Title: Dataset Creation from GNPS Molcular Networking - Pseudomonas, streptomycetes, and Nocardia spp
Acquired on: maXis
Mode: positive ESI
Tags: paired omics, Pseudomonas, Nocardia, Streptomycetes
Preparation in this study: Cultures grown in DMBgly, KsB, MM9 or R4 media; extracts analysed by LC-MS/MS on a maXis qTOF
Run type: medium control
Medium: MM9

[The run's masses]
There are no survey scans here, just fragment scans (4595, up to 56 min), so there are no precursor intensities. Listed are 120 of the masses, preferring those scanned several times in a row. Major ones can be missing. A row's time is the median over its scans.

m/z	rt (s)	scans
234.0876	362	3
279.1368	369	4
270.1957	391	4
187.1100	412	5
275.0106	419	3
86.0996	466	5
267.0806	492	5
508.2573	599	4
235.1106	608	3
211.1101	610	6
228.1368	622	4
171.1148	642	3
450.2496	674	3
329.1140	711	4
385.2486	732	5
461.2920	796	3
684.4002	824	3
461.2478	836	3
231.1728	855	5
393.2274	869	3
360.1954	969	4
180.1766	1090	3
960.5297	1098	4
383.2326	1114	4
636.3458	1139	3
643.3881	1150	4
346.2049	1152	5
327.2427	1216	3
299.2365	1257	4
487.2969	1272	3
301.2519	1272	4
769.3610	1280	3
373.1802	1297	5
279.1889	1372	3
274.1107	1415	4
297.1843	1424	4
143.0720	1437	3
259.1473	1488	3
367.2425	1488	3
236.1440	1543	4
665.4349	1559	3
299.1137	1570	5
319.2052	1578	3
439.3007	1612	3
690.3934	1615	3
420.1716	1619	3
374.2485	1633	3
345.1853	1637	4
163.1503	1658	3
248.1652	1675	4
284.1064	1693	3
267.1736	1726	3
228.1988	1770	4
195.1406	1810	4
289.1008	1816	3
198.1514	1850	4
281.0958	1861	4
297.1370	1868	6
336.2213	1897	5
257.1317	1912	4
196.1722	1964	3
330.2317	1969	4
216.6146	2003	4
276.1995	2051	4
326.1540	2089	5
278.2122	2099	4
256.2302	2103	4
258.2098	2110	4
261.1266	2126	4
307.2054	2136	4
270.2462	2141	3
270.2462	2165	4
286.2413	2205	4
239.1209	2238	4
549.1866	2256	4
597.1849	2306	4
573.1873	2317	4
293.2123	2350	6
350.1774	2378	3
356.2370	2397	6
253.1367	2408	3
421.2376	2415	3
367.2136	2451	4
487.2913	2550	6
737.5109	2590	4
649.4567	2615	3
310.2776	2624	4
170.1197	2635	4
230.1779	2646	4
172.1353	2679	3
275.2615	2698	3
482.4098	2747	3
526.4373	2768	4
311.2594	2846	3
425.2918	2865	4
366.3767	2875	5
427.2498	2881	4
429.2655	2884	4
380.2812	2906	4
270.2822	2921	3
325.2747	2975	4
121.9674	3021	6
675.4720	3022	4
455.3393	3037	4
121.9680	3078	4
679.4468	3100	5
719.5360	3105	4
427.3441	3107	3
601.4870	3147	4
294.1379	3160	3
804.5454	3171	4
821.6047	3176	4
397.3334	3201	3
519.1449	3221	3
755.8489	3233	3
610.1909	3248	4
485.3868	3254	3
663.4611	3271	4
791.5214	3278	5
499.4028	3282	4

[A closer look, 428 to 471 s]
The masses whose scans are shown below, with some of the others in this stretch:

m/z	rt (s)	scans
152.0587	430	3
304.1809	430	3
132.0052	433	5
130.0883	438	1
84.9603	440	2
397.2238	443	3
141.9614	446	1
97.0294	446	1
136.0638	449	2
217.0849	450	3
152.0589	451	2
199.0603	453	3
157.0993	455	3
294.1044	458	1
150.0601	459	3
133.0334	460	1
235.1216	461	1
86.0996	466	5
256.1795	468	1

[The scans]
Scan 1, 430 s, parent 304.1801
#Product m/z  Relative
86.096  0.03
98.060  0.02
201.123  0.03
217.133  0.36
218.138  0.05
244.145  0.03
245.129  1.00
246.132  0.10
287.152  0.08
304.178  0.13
[M+H]+ of C15H21N5O2; a weak lead is N=C(N)NCCCC1NC(=O)C(Cc2ccccc2)NC1=O or something close to it. Likely class: Carboxylic acids and derivatives.
Candidates for C15H21N5O2 [M+H]+, with the chance of each:
- 43% N=C(N)NCCCC1NC(=O)C(Cc2ccccc2)NC1=O
- 57% other
Peak formulas, by exact mass:
- 217.133 C13H17N2O+ (loss of C2H5N3O)
- 245.129 C14H17N2O2+ (loss of CH5N3)
- 304.178 precursor

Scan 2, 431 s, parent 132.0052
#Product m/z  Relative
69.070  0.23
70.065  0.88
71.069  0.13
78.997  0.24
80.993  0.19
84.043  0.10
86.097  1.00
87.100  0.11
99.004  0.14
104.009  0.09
No annotation.

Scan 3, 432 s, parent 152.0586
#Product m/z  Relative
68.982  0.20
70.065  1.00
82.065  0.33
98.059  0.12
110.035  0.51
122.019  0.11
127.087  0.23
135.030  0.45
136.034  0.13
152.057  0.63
Tentative composition C5H6N5O+. Some main peaks are unassigned, so the spectrum may be mixed.

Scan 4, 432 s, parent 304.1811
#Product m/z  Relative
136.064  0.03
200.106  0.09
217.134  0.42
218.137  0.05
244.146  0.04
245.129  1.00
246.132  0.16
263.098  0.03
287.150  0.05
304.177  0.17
[M+H]+ of C15H21N5O2; a weak lead is N=C(N)NCCCC1NC(=O)C(Cc2ccccc2)NC1=O or something close to it. Likely class: Carboxylic acids and derivatives.
Candidates for C15H21N5O2 [M+H]+, with the chance of each:
- 43% N=C(N)NCCCC1NC(=O)C(Cc2ccccc2)NC1=O
- 57% other
Peak formulas, by exact mass:
- 200.106 C13H14NO+
- 217.134 C13H17N2O+ (loss of C2H5N3O)
- 245.129 C14H17N2O2+ (loss of CH5N3)
- 287.150 C15H19N4O2+ (loss of NH3)
- 304.177 precursor

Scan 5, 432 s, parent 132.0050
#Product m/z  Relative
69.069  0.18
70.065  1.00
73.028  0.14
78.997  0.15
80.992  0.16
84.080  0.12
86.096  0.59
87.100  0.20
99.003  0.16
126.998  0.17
Unassigned.

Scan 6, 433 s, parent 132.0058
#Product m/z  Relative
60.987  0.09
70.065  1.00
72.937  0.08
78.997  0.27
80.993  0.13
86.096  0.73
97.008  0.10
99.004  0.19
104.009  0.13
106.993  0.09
Mass differences fit CO to 104.009.

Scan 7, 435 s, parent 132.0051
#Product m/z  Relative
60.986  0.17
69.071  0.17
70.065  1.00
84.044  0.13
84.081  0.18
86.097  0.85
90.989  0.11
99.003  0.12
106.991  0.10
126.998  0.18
No confident match or formula.

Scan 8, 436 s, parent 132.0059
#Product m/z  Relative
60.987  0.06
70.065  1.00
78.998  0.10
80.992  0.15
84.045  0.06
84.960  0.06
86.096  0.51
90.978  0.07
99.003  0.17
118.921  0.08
No confident match or formula.

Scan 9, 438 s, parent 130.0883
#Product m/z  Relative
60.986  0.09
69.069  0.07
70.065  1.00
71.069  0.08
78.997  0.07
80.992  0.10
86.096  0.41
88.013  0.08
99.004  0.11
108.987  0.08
Mass differences fit CO2 to 86.096, C2H4O2 to 70.065.

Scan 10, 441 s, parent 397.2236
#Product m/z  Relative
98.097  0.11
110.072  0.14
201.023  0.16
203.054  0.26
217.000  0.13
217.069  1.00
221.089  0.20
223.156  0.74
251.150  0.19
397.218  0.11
Fragments with one fitting formula: 110.072 C5H8N3+, 98.097 C6H12N+.

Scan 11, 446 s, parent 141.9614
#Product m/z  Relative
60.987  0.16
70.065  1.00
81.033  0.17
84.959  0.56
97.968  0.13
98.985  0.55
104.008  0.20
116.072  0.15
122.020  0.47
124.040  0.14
Unassigned.

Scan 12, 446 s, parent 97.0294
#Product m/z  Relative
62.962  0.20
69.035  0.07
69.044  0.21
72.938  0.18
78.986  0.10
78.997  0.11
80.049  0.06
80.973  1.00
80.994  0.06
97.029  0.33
Tentative composition C5H5O2+. The call may need more than this one scan. Some main peaks are unassigned, so the spectrum may be mixed.

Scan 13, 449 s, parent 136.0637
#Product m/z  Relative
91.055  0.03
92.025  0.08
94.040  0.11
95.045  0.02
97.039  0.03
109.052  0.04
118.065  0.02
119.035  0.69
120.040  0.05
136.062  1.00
Level 2: Adenine | C5H5N5 | [M+H]+ | Nc1ncnc2[nH]cnc12 No standard was run, so an isomer is possible. (Organoheterocyclic compounds / Imidazopyrimidines).
Peak formulas, by exact mass:
- 92.025 C4H2N3+ (loss of CH4N2)
- 94.040 C4H4N3+ (loss of CH2N2)
- 109.052 C4H5N4+ (loss of HCN)
- 119.035 C5H3N4+ (loss of NH3)
- 136.062 precursor

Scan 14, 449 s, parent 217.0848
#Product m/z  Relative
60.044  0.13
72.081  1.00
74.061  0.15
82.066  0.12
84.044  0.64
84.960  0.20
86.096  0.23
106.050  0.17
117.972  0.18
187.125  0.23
Fragments with one fitting formula: 86.096 C5H12N+, 84.044 C4H6NO+, 74.061 C3H8NO+, 72.081 C4H10N+. Formula candidates: C8H13N2O5+, score 0.10.

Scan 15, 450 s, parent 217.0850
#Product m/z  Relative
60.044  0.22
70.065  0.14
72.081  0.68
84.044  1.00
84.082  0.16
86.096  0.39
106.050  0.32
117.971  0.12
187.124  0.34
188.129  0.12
Fragments with one fitting formula: 86.096 C5H12N+, 84.044 C4H6NO+, 72.081 C4H10N+, 70.065 C4H8N+.

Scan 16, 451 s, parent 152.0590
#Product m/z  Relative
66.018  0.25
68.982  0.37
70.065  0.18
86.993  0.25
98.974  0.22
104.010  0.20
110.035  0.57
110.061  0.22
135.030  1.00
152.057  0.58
Fragments with one fitting formula: 110.061 C6H8NO+, 70.065 C4H8N+.

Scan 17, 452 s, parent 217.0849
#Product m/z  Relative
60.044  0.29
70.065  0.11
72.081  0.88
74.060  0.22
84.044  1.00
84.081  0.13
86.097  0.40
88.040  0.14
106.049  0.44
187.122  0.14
Tentative composition C8H13N2O5+. The call may need more than this one scan.
Candidates, with the chance of each:
- 31% O=C1CCC(C(=O)NC(CO)C(=O)O)N1 as [M+H]+
- 5% H-glu-ser-oh, NC(CCC(=O)O)C(=O)NC(CO)C(=O)O as [M+H-H2O]+
- 64% other
Peak formulas, by exact mass:
- 60.044 C2H6NO+
- 70.065 C4H8N+
- 72.081 C4H10N+
- 74.060 C3H8NO+
- 84.044 C4H6NO+
- 84.081 C5H10N+
- 86.097 C5H12N+
- 88.040 C3H6NO2+
- 106.049 C3H8NO3+

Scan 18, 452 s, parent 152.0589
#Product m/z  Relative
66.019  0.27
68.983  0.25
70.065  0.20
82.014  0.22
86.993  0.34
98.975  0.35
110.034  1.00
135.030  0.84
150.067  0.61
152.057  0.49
Mass differences fit NH3 to 135.030. Fragments with one fitting formula: 135.030 C5H3N4O+, 70.065 C4H8N+.

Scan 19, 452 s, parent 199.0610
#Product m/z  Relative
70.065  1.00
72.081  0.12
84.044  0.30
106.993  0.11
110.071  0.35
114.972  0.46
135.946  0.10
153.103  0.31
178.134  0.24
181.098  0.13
Fragments with one fitting formula: 84.044 C4H6NO+, 70.065 C4H8N+.

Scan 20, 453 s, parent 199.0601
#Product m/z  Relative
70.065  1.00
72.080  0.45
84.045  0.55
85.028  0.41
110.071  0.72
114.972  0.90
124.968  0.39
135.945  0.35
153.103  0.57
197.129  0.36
Fragments with one fitting formula: 85.028 C4H5O2+.

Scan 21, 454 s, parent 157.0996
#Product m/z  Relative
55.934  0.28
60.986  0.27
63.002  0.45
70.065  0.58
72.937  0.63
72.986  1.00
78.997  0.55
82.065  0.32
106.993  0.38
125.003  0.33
Unassigned.

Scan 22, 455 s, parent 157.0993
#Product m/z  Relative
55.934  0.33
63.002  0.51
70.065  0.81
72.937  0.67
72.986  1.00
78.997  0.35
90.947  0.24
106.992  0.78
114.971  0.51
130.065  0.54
Fragments with one fitting formula: 70.065 C4H8N+.

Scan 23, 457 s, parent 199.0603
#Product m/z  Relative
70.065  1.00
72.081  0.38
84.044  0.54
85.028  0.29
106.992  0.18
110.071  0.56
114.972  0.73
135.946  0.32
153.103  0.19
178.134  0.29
Fragments with one fitting formula: 85.028 C4H5O2+.

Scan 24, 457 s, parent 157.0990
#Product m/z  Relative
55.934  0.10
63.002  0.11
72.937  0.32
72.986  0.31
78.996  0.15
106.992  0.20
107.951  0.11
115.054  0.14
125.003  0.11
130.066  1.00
No confident match or formula.

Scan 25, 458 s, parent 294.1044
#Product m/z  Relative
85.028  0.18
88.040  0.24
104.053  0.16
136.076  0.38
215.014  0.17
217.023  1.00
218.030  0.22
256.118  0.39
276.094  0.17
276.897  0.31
Tentative composition C11H20NO6S+. Another ion of the same compound would help confirm this. Some main peaks are unassigned, so the spectrum may be mixed.

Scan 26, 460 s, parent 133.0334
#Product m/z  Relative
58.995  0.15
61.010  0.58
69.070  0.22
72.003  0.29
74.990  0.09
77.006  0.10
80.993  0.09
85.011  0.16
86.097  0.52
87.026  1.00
Mass differences fit CH2O2 to 87.026. Fragments with one fitting formula: 69.070 C5H9+.

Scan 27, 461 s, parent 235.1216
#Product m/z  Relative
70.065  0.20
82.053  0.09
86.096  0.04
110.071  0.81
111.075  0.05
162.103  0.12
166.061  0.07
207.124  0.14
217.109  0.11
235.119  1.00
Composition C11H15N4O2+; not identified further. Likely class: Carboxylic acids and derivatives.
Peak formulas, by exact mass:
- 70.065 C4H8N+
- 86.096 C5H12N+
- 110.071 C5H8N3+
- 162.103 C9H12N3+ (loss of C2H3NO2)
- 166.061 C7H8N3O2+ (loss of C4H7N)
- 207.124 C10H15N4O+ (loss of CO)
- 217.109 C11H13N4O+ (loss of H2O)
- 235.119 precursor

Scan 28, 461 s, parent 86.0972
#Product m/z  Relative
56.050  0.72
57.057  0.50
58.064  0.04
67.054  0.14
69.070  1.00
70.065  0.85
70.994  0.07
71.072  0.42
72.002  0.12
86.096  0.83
C5H12N+; most likely C5H11N as [M+H]+. No structure assigned.
Candidates for C5H11N [M+H]+, with the chance of each:
- 6% pentan-2-imine, CCCC(C)=N
- 6% 2-methylbutan-1-imine, CCC(C)C=N
- 88% other
Peak formulas, by exact mass:
- 56.050 C3H6N+ (loss of C2H6)
- 69.070 C5H9+ (loss of NH3)
- 70.065 C4H8N+ (loss of CH4)
- 86.096 precursor

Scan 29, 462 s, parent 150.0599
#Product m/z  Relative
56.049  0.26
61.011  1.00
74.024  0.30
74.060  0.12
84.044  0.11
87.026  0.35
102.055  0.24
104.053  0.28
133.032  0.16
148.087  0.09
Formula C5H11NO2S, ion [M+H]+. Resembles Methionine (C(N)(CCSC)C(=O)O) but not peak for peak; possibly an isomer. Belongs to Organic acids and derivatives / Carboxylic acids and derivatives.
Peak formulas, by exact mass:
- 56.049 C3H6N+ (loss of C2H6O2S)
- 61.011 C2H5S+ (loss of C3H7NO2)
- 74.024 C2H4NO2+ (loss of C3H8S)
- 74.060 C3H8NO+ (loss of C2H4OS)
- 84.044 C4H6NO+
- 87.026 C4H7S+ (loss of CH5NO2)
- 102.055 C4H8NO2+ (loss of CH4S)
- 104.053 C4H10NS+ (loss of CH2O2)
- 133.032 C5H9O2S+ (loss of NH3)

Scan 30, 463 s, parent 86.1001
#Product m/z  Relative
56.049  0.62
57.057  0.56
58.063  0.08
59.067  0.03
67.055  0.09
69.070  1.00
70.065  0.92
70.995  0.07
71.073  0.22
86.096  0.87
No confident match or formula.

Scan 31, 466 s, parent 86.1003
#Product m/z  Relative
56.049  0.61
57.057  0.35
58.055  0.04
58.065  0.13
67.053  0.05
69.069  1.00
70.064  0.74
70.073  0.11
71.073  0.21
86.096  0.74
Not annotated.

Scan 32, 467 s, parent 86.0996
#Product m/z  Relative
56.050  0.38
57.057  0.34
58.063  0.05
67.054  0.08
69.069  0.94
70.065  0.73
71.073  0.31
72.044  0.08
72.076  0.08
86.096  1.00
Unknown.

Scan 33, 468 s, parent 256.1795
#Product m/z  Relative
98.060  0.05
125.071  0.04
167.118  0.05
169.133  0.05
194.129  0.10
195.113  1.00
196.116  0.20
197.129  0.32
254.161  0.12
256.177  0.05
Tentative composition C11H22N5O2+. Likely class: Carboxylic acids and derivatives.
Candidates for C11H21N5O2 [M+H]+, with the chance of each:
- 16% CC(C)C1NC(=O)C(CCCNC(=N)N)NC1=O (in silico)
- 84% other
Peak formulas, by exact mass:
- 98.060 C5H8NO+
- 167.118 C9H15N2O+ (loss of C2H7N3O)
- 169.133 C9H17N2O+ (loss of C2H5N3O)
- 194.129 C10H16N3O+ (loss of CH6N2O)
- 195.113 C10H15N2O2+ (loss of CH7N3)
- 197.129 C10H17N2O2+ (loss of CH5N3)
- 256.177 precursor

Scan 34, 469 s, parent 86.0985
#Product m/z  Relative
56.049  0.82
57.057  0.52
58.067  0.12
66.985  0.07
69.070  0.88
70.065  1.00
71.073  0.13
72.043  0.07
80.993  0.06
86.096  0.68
C5H12N+; most likely C5H11N as [M+H]+. No structure assigned.
Candidates for C5H11N [M+H]+, with the chance of each:
- 23% Piperidine, C1CCNCC1
- 6% Cyclopentylamine, NC1CCCC1
- 3% 3-methylbut-1-en-1-amine, CC(C)C=CN
- 3% N-methylbutan-1-imine, CCCC=NC
- 65% other
Peak formulas, by exact mass:
- 56.049 C3H6N+ (loss of C2H6)
- 69.070 C5H9+ (loss of NH3)
- 70.065 C4H8N+ (loss of CH4)
- 86.096 precursor

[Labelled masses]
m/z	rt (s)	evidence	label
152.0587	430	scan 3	tentatively C5H6N5O+ (the spectrum may be mixed)
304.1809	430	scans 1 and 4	tentatively N=C(N)NCCCC1NC(=O)C(Cc2ccccc2)NC1=O or an isomer, C15H21N5O2 [M+H]+
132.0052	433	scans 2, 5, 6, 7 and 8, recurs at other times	unknown (perhaps background, or a peak's tail)
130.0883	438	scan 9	unknown
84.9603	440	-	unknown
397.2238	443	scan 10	unknown
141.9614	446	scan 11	unknown
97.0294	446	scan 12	tentatively C5H5O2+ (the spectrum may be mixed)
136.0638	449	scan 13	putatively Adenine, C5H5N5 [M+H]+
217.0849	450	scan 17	tentatively C8H13N2O5+
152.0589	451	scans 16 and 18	unknown
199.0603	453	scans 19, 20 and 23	unknown
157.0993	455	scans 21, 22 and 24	unknown
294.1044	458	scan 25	tentatively C11H20NO6S+ (the spectrum may be mixed)
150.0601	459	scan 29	tentatively Methionine or an isomer, C5H11NO2S [M+H]+
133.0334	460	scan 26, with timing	probably [M+H-NH3]+ of the molecule that gives 150.0601 (tentatively Methionine or an isomer)
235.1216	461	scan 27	C11H15N4O2+
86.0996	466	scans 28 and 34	probably C5H11N [M+H]+
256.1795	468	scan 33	tentatively C11H22N5O2+

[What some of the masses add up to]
- At 459 s, 2 masses probably come from one molecule, tentatively Methionine or an isomer (C5H11NO2S): 150.0601 [M+H]+ and 133.0334 [M+H-NH3]+.